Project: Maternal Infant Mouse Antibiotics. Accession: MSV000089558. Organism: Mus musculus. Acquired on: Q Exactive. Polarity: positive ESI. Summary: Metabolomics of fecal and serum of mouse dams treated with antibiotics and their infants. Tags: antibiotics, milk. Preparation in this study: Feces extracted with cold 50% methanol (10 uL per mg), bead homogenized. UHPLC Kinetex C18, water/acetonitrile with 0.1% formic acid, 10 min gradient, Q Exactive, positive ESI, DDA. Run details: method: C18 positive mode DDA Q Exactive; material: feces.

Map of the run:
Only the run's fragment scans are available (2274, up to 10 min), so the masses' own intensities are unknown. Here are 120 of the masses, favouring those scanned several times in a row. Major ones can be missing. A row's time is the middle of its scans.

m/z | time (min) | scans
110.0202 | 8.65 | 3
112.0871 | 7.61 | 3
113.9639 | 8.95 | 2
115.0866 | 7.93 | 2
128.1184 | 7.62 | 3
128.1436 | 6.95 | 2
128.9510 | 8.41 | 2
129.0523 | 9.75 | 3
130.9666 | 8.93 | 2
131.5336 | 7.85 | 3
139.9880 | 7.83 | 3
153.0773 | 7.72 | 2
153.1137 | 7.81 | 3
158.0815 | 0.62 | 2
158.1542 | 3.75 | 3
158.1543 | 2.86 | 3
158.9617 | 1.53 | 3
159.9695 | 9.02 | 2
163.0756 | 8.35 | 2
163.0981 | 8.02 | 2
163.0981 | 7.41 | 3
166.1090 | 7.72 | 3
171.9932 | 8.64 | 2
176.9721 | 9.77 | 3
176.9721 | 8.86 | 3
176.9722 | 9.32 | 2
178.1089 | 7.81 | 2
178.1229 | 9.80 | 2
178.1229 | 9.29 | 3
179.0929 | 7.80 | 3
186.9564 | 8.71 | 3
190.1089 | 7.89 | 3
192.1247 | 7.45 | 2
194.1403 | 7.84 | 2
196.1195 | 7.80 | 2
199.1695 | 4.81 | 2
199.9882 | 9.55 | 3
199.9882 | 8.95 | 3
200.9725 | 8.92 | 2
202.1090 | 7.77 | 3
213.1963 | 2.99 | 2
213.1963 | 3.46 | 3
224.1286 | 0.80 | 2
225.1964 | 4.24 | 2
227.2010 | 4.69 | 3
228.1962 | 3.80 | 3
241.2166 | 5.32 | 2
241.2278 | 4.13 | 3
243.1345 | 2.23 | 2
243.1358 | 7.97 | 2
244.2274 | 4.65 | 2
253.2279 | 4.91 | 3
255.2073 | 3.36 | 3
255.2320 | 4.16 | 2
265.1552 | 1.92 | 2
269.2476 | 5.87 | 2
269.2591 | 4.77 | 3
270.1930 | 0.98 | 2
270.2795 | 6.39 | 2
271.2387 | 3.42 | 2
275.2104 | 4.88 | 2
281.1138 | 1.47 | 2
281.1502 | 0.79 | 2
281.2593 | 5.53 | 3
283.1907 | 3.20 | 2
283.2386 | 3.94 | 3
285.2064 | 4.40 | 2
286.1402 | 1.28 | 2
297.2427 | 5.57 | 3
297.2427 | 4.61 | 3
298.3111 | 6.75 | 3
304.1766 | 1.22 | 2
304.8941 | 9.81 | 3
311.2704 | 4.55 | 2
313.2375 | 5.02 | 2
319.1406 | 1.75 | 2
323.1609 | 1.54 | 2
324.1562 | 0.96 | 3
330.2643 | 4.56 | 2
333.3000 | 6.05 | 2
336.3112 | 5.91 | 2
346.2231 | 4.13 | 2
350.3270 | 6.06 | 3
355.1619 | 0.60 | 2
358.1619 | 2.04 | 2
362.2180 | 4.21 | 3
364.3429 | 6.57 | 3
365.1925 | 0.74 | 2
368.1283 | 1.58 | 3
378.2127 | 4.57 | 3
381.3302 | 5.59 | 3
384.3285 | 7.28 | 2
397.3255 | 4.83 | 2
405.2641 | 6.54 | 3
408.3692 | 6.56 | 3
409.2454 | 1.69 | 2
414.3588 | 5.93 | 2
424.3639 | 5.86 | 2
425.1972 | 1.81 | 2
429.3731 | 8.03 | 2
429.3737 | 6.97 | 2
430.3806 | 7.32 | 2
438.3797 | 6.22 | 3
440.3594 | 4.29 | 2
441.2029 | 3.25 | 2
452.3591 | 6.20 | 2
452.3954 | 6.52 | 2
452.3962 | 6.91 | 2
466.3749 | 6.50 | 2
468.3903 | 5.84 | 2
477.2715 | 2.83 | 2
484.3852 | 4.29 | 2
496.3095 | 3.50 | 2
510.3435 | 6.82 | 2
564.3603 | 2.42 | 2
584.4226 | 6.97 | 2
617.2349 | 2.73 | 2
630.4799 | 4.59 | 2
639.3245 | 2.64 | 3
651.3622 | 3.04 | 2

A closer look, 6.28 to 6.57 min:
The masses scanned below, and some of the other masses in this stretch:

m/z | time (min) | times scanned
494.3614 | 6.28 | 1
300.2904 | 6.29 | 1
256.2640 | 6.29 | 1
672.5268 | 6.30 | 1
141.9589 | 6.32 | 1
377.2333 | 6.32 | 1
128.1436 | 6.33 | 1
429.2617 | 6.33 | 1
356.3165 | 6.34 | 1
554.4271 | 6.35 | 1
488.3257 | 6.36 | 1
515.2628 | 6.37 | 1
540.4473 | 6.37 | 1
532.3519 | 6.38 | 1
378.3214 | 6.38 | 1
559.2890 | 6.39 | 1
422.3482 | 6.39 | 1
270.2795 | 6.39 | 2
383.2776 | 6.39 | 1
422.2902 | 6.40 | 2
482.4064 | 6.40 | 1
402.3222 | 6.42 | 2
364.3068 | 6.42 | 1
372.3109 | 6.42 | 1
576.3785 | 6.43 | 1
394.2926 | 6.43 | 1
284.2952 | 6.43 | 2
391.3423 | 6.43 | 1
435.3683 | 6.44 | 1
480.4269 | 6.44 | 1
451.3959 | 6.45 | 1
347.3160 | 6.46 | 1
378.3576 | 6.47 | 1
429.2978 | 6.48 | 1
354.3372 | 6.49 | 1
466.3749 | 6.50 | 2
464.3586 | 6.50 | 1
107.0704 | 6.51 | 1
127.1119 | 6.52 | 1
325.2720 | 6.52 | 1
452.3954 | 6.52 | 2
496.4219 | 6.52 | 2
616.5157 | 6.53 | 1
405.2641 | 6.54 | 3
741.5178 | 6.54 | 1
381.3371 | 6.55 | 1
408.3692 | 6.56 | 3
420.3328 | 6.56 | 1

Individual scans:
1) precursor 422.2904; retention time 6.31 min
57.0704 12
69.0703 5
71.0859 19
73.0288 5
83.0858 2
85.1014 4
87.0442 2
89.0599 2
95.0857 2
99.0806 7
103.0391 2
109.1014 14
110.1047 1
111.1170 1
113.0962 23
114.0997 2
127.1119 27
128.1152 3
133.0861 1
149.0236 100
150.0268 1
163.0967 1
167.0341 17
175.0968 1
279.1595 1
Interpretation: Tentative composition C24H40NO5+. Confidence 0.81.
Peak assignments: 167.0341 C8H7O4+ | 149.0236 C8H5O3+ | 127.1119 C8H15O+ | 113.0962 C7H13O+ | 109.1014 C8H13+ | 99.0806 C6H11O+ | 85.1014 C6H13+ | 73.0288 C3H5O2+ | 71.0859 C5H11+ | 69.0703 C5H9+ | 57.0704 C4H9+

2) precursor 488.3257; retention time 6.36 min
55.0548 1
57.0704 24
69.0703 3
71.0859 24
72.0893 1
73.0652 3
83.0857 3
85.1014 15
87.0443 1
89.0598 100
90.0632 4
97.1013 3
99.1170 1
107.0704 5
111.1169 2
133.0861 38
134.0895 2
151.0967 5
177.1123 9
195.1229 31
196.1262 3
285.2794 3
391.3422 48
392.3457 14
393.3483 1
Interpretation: [M+NH4]+ of C22H46O8S; a weak lead is CCCCCCCCCCCCCCOCCOCCOCCOCCOS(=O)(=O)O or something close to it. Confidence 0.64. Class: Organic sulfuric acids and derivatives.
Peak assignments: 391.3422 C22H47O5+ (H3NO3S lost) | 195.1229 C8H19O5+ | 177.1123 C8H17O4+ | 151.0967 C6H15O4+ | 133.0861 C6H13O3+ | 107.0704 C4H11O3+ | 89.0598 C4H9O2+ | 85.1014 C6H13+ | 71.0859 C5H11+ | 57.0704 C4H9+

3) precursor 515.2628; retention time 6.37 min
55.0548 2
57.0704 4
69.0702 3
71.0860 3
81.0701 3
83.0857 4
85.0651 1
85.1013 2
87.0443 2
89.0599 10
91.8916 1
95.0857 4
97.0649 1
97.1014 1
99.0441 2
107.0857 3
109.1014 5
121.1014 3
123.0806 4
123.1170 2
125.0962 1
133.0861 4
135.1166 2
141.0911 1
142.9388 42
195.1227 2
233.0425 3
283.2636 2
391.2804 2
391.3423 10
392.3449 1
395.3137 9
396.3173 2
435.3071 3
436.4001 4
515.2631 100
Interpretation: Appears at about the same time as scan 2, and together they fit one molecule, C22H46O8S, as [M+NH4]+ there and [M+2Na-H]+ here. Without that clue: Small ions: 133.0861 C6H13O3+, 123.1170 C9H15+, 123.0806 C8H11O+, 121.1014 C9H13+, 109.1014 C8H13+, 107.0857 C8H11+, 95.0857 C7H11+, 89.0599 C4H9O2+, 83.0857 C6H11+, 81.0701 C6H9+, 71.0860 C5H11+, 69.0702 C5H9+, 57.0704 C4H9+. Possible markers: 89.0599 (polyethylene glycol unit). Formula: undetermined. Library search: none.

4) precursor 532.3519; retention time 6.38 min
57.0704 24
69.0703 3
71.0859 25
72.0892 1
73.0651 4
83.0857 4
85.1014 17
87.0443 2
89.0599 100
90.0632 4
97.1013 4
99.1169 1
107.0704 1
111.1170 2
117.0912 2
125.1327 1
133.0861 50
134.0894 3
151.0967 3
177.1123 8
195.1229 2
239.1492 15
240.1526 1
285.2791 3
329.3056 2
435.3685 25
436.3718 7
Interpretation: [M+NH4]+ of C24H50O9S; a weak lead is CCCCCCCCCCCCCCOCCOCCOCCOCCOCCOS(=O)(=O)O or something close to it. Confidence 0.69. Class: Organic sulfuric acids and derivatives.
Peak assignments: 435.3685 C24H51O6+ (H3NO3S lost) | 239.1492 C10H23O6+ | 177.1123 C8H17O4+ | 133.0861 C6H13O3+ | 97.1013 C7H13+ | 89.0599 C4H9O2+ | 85.1014 C6H13+ | 73.0651 C4H9O+ | 71.0859 C5H11+ | 57.0704 C4H9+

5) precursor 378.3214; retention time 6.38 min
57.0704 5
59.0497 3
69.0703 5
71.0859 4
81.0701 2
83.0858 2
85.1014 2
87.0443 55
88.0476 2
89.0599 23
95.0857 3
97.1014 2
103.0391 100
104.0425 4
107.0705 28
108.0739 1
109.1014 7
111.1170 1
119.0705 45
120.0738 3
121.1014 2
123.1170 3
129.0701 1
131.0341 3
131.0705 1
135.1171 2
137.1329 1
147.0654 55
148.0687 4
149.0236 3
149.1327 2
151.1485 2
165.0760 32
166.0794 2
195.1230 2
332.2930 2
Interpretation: Ranked ion formulas (unconfirmed): C20H44NO5+ 0.79. If right, neutral C20H40O5, [M+NH4]+. Assuming C20H44NO5+: assigned product ions: 165.0760 C6H13O5+, 147.0654 C6H11O4+, 119.0705 C5H11O3+, 109.1014 C8H13+, 107.0705 C4H11O3+, 103.0391 C4H7O3+, 87.0443 C4H7O2+, 69.0703 C5H9+, 57.0704 C4H9+. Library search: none.

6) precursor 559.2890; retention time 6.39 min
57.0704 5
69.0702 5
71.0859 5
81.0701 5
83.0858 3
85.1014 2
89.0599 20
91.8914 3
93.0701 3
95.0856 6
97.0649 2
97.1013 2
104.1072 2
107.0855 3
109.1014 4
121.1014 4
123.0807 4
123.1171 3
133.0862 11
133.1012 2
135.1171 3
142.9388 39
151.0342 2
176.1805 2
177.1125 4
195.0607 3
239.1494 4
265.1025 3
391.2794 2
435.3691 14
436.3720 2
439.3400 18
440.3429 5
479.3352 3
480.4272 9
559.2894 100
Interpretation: Comes out with scan 4, and the two masses fit one molecule, C24H50O9S, as [M+NH4]+ there and [M+2Na-H]+ here. Without that clue: Small ions: 135.1171 C10H15+, 133.0862 C6H13O3+, 123.1171 C9H15+, 123.0807 C8H11O+, 121.1014 C9H13+, 109.1014 C8H13+, 107.0855 C8H11+, 97.1013 C7H13+, 97.0649 C6H9O+, 95.0856 C7H11+, 93.0701 C7H9+, 89.0599 C4H9O2+, 83.0858 C6H11+, 81.0701 C6H9+, 71.0859 C5H11+, 69.0702 C5H9+, 57.0704 C4H9+. Possible markers: 133.0862 (polyethylene glycol unit), 89.0599 (polyethylene glycol unit). Formula: undetermined. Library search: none.

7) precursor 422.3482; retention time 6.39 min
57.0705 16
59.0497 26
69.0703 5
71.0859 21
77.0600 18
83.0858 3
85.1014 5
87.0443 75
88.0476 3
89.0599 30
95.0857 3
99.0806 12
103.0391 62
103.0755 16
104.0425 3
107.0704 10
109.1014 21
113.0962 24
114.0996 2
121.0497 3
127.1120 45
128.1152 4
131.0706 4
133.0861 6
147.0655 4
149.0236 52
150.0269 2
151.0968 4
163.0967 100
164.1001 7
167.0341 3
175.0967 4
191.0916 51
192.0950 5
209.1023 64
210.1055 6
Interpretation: C22H48NO6+; most likely C22H44O6 as [M+NH4]+. No structure assigned. Confidence 0.88.
Peak assignments: 209.1023 C8H17O6+ | 191.0916 C8H15O5+ | 163.0967 C7H15O4+ | 151.0968 C6H15O4+ | 131.0706 C6H11O3+ | 127.1120 C8H15O+ | 113.0962 C7H13O+ | 109.1014 C8H13+ | 107.0704 C4H11O3+ | 103.0755 C5H11O2+ | 103.0391 C4H7O3+ | 99.0806 C6H11O+ | 87.0443 C4H7O2+ | 85.1014 C6H13+ | 77.0600 C3H9O2+ | 71.0859 C5H11+ | 69.0703 C5H9+ | 59.0497 C3H7O+ | 57.0705 C4H9+

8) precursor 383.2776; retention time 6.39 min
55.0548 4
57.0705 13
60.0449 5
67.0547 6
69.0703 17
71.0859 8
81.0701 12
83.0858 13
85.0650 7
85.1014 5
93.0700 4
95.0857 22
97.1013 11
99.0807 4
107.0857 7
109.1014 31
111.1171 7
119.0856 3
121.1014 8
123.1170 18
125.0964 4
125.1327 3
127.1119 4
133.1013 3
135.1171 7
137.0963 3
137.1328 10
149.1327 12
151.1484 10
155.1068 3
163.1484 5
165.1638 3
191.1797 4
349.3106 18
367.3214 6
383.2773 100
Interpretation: Small ions: 165.1638 C12H21+, 163.1484 C12H19+, 155.1068 C9H15O2+, 151.1484 C11H19+, 149.1327 C11H17+, 137.1328 C10H17+, 137.0963 C9H13O+, 135.1171 C10H15+, 133.1013 C10H13+, 127.1119 C8H15O+, 125.1327 C9H17+, 125.0964 C8H13O+, 123.1170 C9H15+, 121.1014 C9H13+, 119.0856 C9H11+, 111.1171 C8H15+, 109.1014 C8H13+, 107.0857 C8H11+, 99.0807 C6H11O+, 97.1013 C7H13+, 95.0857 C7H11+, 93.0700 C7H9+, 85.1014 C6H13+, 85.0650 C5H9O+, 83.0858 C6H11+, 81.0701 C6H9+, 71.0859 C5H11+, 69.0703 C5H9+, 67.0547 C5H7+, 60.0449 C2H6NO+, 57.0705 C4H9+, 55.0548 C4H7+. Formula: undetermined. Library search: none.

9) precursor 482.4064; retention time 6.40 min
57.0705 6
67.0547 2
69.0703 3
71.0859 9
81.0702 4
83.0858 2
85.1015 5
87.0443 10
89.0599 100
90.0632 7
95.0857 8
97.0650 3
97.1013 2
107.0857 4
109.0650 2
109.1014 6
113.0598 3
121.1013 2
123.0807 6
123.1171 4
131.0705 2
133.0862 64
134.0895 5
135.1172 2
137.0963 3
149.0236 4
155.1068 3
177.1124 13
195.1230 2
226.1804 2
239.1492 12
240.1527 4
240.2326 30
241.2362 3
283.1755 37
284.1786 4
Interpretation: Tentative composition C25H56NO7+. Confidence 0.85.
Peak assignments: 283.1755 C12H27O7+ | 240.2326 C15H30NO+ | 239.1492 C10H23O6+ | 123.1171 C9H15+ | 123.0807 C8H11O+ | 109.1014 C8H13+ | 95.0857 C7H11+ | 87.0443 C4H7O2+ | 85.1015 C6H13+ | 71.0859 C5H11+ | 57.0705 C4H9+

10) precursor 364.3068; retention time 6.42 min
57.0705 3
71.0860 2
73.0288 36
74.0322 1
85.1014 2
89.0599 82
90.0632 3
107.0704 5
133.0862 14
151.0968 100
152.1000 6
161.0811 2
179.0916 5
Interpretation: Likely 2-[2-(2-dodecoxyethoxy)ethoxy]ethyl formate, CCCCCCCCCCCCOCCOCCOCCOC=O or a close isomer (C19H38O5, [M+NH4]+). Confidence 0.70. Class: Carboxylic acids and derivatives.
Peak assignments: 179.0916 C7H15O5+ | 151.0968 C6H15O4+ | 107.0704 C4H11O3+ | 73.0288 C3H5O2+

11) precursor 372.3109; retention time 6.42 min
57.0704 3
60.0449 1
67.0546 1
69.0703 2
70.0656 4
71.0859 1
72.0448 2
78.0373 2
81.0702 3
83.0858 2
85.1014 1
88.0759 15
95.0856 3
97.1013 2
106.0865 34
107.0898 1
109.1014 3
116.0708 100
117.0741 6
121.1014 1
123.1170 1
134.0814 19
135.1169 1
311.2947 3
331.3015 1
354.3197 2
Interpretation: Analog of aminoadipic acid-C16:0 (CCCCCCCCCCCCCCCC(=O)NC(CCCC(=O)O)C(=O)O); mass difference -27.9949, -CO. Likely C21H41NO4, observed as [M+H]+. The scaffold is a hypothesis.
Peak assignments: 134.0814 C5H12NO3+ | 123.1170 C9H15+ | 116.0708 C5H10NO2+ | 109.1014 C8H13+ | 95.0856 C7H11+ | 88.0759 C4H10NO+ | 85.1014 C6H13+ | 81.0702 C6H9+ | 70.0656 C4H8N+

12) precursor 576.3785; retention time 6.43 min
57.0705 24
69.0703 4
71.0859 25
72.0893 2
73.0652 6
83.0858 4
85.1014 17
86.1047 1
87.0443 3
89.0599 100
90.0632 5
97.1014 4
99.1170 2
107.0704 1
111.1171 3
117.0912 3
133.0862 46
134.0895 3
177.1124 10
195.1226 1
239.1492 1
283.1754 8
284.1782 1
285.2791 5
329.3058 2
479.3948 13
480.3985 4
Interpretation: [M+NH4]+ of C26H54O10S; a weak lead is CCCCCCCCCCCCCCOCCOCCOCCOCCOCCOCCOS(=O)(=O)O or something close to it. Confidence 0.58. Class: Organic sulfuric acids and derivatives.
Peak assignments: 479.3948 C26H55O7+ (H3NO3S lost) | 285.2791 C18H37O2+ | 283.1754 C12H27O7+ | 177.1124 C8H17O4+ | 133.0862 C6H13O3+ | 97.1014 C7H13+ | 89.0599 C4H9O2+ | 85.1014 C6H13+ | 83.0858 C6H11+ | 73.0652 C4H9O+ | 71.0859 C5H11+ | 57.0705 C4H9+

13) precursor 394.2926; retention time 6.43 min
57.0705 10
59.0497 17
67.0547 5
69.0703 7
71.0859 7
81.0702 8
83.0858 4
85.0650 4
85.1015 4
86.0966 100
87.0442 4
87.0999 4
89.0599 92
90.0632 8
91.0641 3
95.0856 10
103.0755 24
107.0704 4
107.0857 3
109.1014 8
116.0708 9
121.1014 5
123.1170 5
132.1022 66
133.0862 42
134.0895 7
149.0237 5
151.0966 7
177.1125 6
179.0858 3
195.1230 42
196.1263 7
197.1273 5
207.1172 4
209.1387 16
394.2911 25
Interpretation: Elutes with scan 11, and together they fit one molecule, C21H41NO4, as [M+H]+ there and [M+Na]+ here. So this ion is probably C21H41NNaO4+.
Peak assignments: 394.2911 C21H41NNaO4+ (precursor) | 151.0966 C6H15O4+ | 132.1022 C6H14NO2+ | 123.1170 C9H15+ | 121.1014 C9H13+ | 116.0708 C5H10NO2+ | 109.1014 C8H13+ | 107.0704 C4H11O3+ | 103.0755 C5H11O2+ | 95.0856 C7H11+ | 87.0442 C4H7O2+ | 86.0966 C5H12N+ | 83.0858 C6H11+ | 81.0702 C6H9+ | 71.0859 C5H11+ | 69.0703 C5H9+ | 67.0547 C5H7+ | 59.0497 C3H7O+ | 57.0705 C4H9+

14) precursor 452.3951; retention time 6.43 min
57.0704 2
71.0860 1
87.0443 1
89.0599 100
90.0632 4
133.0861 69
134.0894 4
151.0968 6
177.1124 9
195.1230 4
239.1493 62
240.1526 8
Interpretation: Likely CCCCCCCCCCCCCCOCCOCCOCCOCCOCCO or a close isomer (C24H50O6, [M+NH4]+). Confidence 0.75. Class: Organooxygen compounds.
Peak assignments: 239.1493 C10H23O6+ | 195.1230 C8H19O5+ | 151.0968 C6H15O4+

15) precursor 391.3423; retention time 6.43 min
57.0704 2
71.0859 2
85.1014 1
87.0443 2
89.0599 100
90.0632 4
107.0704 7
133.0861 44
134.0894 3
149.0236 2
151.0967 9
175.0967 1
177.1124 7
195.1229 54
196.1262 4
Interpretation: The ion is C22H47O5+. Confidence 1.00. Class: Organooxygen compounds.
Peak assignments: 195.1229 C8H19O5+ | 151.0967 C6H15O4+ | 107.0704 C4H11O3+

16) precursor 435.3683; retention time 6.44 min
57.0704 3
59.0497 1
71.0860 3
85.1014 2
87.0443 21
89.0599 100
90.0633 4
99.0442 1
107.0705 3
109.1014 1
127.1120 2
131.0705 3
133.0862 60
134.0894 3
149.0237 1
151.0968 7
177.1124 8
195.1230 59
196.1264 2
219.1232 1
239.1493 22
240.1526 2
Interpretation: Elutes with scan 14, and together they fit one molecule, C24H50O6, as [M+NH4]+ there and [M+H]+ here. The ion is then C24H51O6+.
Peak assignments: 239.1493 C10H23O6+ | 195.1230 C8H19O5+ | 151.0968 C6H15O4+ | 87.0443 C4H7O2+
Candidates for C24H50O6 [M+H]+, with the chance of each: 53% CCCCCCCCCCCCCCOCCOCCOCCOCCOCCO | 47% other

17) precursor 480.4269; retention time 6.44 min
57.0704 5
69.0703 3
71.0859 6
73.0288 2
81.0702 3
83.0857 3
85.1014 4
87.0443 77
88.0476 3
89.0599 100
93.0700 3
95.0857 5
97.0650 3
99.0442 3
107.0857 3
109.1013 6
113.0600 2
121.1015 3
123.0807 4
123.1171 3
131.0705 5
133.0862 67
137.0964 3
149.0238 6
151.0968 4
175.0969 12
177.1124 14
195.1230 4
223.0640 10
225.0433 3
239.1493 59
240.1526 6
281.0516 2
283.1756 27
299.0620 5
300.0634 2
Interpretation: Tentative composition C26H58NO6+. The call may need more than this one scan. Confidence 0.62.
Peak assignments: 239.1493 C10H23O6+ | 195.1230 C8H19O5+ | 175.0969 C8H15O4+ | 131.0705 C6H11O3+ | 109.1013 C8H13+ | 95.0857 C7H11+ | 87.0443 C4H7O2+ | 85.1014 C6H13+ | 71.0859 C5H11+ | 57.0704 C4H9+
Candidates for C26H54O6 [M+NH4]+, with the chance of each: 19% CCCCCCCCCCCCCOCC(C)OCC(C)OCC(C)OCCOCCO | 3% CCCCCCCCCCCCCCOCC(C)OCC(C)OCCOCCOCCO | 78% other

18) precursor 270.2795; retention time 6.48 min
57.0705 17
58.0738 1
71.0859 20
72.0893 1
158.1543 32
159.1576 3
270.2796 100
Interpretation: The ion is C17H36NO+. Confidence 1.00.
Peak assignments: 270.2796 C17H36NO+ (precursor) | 158.1543 C9H20NO+ | 71.0859 C5H11+ | 57.0705 C4H9+

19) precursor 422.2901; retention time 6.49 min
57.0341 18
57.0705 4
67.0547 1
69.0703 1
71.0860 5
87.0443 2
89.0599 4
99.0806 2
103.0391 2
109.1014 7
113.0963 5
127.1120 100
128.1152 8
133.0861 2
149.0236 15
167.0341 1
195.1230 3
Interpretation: The ion is C24H40NO5+. Confidence 0.94.
Peak assignments: 149.0236 C8H5O3+ | 127.1120 C8H15O+ | 113.0963 C7H13O+ | 109.1014 C8H13+ | 71.0860 C5H11+ | 57.0341 C3H5O+
Candidates for C24H36O5 [M+NH4]+, with the chance of each: 11% CCCCC(CC)COC(=O)c1ccccc1C(=O)OCC(CC)CCC(C)=O (in silico) | 89% other

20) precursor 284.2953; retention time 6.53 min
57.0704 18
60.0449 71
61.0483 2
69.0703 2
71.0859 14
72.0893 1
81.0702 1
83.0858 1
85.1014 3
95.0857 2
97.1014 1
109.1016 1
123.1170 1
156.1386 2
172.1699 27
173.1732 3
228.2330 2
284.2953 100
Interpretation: The ion is C18H38NO+. May be an in-source fragment. Confidence 1.00.
Peak assignments: 284.2953 C18H38NO+ (precursor) | 172.1699 C10H22NO+ | 85.1014 C6H13+ | 71.0859 C5H11+ | 60.0449 C2H6NO+ | 57.0704 C4H9+

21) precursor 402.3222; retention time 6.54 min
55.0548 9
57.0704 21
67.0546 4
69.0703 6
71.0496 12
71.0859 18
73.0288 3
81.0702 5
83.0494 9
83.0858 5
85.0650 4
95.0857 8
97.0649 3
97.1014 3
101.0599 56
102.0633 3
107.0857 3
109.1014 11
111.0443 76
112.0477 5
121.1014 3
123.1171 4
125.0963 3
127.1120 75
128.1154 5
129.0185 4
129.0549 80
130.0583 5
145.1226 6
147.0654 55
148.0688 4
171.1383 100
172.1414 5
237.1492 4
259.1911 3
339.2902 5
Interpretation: C22H44NO5+; most likely C22H40O5 as [M+NH4]+. No structure assigned. Confidence 0.87.
Peak assignments: 339.2902 C21H39O3+ (CH5NO2 lost) | 171.1383 C10H19O2+ | 147.0654 C6H11O4+ | 145.1226 C8H17O2+ | 129.0549 C6H9O3+ | 127.1120 C8H15O+ | 111.0443 C6H7O2+ | 109.1014 C8H13+ | 101.0599 C5H9O2+ | 95.0857 C7H11+ | 85.0650 C5H9O+ | 83.0858 C6H11+ | 83.0494 C5H7O+ | 81.0702 C6H9+ | 71.0859 C5H11+ | 71.0496 C4H7O+ | 69.0703 C5H9+ | 67.0546 C5H7+ | 57.0704 C4H9+ | 55.0548 C4H7+

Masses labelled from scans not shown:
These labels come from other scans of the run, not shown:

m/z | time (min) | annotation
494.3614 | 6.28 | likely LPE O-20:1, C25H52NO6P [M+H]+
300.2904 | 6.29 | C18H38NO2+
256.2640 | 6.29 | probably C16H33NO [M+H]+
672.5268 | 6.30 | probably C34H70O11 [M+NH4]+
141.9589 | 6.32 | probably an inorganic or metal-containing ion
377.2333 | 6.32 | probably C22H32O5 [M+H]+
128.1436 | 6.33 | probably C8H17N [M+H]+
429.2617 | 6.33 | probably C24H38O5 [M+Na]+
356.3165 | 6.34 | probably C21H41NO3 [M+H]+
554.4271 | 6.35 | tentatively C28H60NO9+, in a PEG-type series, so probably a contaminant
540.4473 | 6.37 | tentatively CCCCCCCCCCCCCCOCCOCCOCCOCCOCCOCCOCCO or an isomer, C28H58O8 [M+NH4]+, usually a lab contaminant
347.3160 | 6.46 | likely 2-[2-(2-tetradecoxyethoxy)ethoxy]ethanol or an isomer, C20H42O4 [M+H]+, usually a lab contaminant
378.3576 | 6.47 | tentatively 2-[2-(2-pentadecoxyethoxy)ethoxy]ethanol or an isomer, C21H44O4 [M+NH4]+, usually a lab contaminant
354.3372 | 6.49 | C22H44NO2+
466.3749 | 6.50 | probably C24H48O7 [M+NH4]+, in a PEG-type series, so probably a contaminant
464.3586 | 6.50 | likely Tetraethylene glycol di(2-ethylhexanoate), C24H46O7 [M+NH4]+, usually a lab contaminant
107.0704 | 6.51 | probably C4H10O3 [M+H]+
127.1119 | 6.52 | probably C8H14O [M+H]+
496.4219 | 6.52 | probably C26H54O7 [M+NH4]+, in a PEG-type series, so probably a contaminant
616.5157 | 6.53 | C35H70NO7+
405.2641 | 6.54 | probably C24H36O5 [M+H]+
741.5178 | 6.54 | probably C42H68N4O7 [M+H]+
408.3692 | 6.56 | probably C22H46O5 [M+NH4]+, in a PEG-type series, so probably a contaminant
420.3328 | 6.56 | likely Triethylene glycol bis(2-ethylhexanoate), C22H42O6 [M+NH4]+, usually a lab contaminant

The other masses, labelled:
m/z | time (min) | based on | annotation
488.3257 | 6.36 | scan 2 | tentatively CCCCCCCCCCCCCCOCCOCCOCCOCCOS(=O)(=O)O or an isomer, C22H46O8S [M+NH4]+, usually a lab contaminant
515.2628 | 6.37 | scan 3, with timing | probably [M+2Na-H]+ of the molecule that gives 488.3257 (tentatively CCCCCCCCCCCCCCOCCOCCOCCOCCOS(=O)(=O)O or an isomer), usually a lab contaminant
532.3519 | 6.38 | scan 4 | tentatively CCCCCCCCCCCCCCOCCOCCOCCOCCOCCOS(=O)(=O)O or an isomer, C24H50O9S [M+NH4]+, usually a lab contaminant
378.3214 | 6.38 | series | likely a PEG-type polymer or detergent, one of a series 44.026 Da apart in neutral mass
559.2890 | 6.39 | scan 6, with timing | probably [M+2Na-H]+ of the molecule that gives 532.3519 (tentatively CCCCCCCCCCCCCCOCCOCCOCCOCCOCCOS(=O)(=O)O or an isomer), usually a lab contaminant
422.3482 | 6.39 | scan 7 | probably C22H44O6 [M+NH4]+, in a PEG-type series, so probably a contaminant
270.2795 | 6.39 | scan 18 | C17H36NO+
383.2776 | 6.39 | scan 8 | no label
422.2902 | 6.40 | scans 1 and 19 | tentatively C24H40NO5+
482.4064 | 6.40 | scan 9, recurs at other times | tentatively C25H56NO7+ (perhaps background, or a peak's tail)
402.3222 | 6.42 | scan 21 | probably C22H40O5 [M+NH4]+
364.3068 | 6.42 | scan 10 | likely 2-[2-(2-dodecoxyethoxy)ethoxy]ethyl formate or an isomer, C19H38O5 [M+NH4]+, usually a lab contaminant
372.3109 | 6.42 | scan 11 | probably C21H41NO4 [M+H]+
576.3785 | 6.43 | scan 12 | tentatively CCCCCCCCCCCCCCOCCOCCOCCOCCOCCOCCOS(=O)(=O)O or an isomer, C26H54O10S [M+NH4]+, usually a lab contaminant
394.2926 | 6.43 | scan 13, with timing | probably [M+Na]+ of the molecule that gives 372.3109 (C21H41NO4)
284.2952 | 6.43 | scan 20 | C18H38NO+
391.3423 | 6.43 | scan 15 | C22H47O5+
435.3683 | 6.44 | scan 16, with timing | probably [M+H]+ of the molecule that gives 452.3954 (likely CCCCCCCCCCCCCCOCCOCCOCCOCCOCCO or an isomer), usually a lab contaminant
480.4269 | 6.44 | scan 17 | tentatively C26H58NO6+
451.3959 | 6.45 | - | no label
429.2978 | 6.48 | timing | probably [M+K]+ of the molecule that gives 408.3692 (C22H46O5), in a PEG-type series, so probably a contaminant
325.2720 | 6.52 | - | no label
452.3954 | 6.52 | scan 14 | likely CCCCCCCCCCCCCCOCCOCCOCCOCCOCCO or an isomer, C24H50O6 [M+NH4]+, usually a lab contaminant
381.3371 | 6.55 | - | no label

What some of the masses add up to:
- At 6.36 min, 2 masses probably come from one molecule, tentatively CCCCCCCCCCCCCCOCCOCCOCCOCCOS(=O)(=O)O or an isomer (C22H46O8S), usually a lab contaminant: 488.3257 [M+NH4]+ and 515.2628 [M+2Na-H]+.
- At 6.38 min, 2 masses probably come from one molecule, tentatively CCCCCCCCCCCCCCOCCOCCOCCOCCOCCOS(=O)(=O)O or an isomer (C24H50O9S), usually a lab contaminant: 532.3519 [M+NH4]+ and 559.2890 [M+2Na-H]+.
- At 6.42 min, 2 masses probably come from one molecule, C21H41NO4: 372.3109 [M+H]+ and 394.2926 [M+Na]+.
- At 6.52 min, 2 masses probably come from one molecule, likely CCCCCCCCCCCCCCOCCOCCOCCOCCOCCO or an isomer (C24H50O6), usually a lab contaminant: 452.3954 [M+NH4]+ and 435.3683 [M+H]+.
- At 6.56 min, 2 masses probably come from one molecule, C22H46O5, in a PEG-type series, so probably a contaminant: 408.3692 [M+NH4]+ and 429.2978 [M+K]+.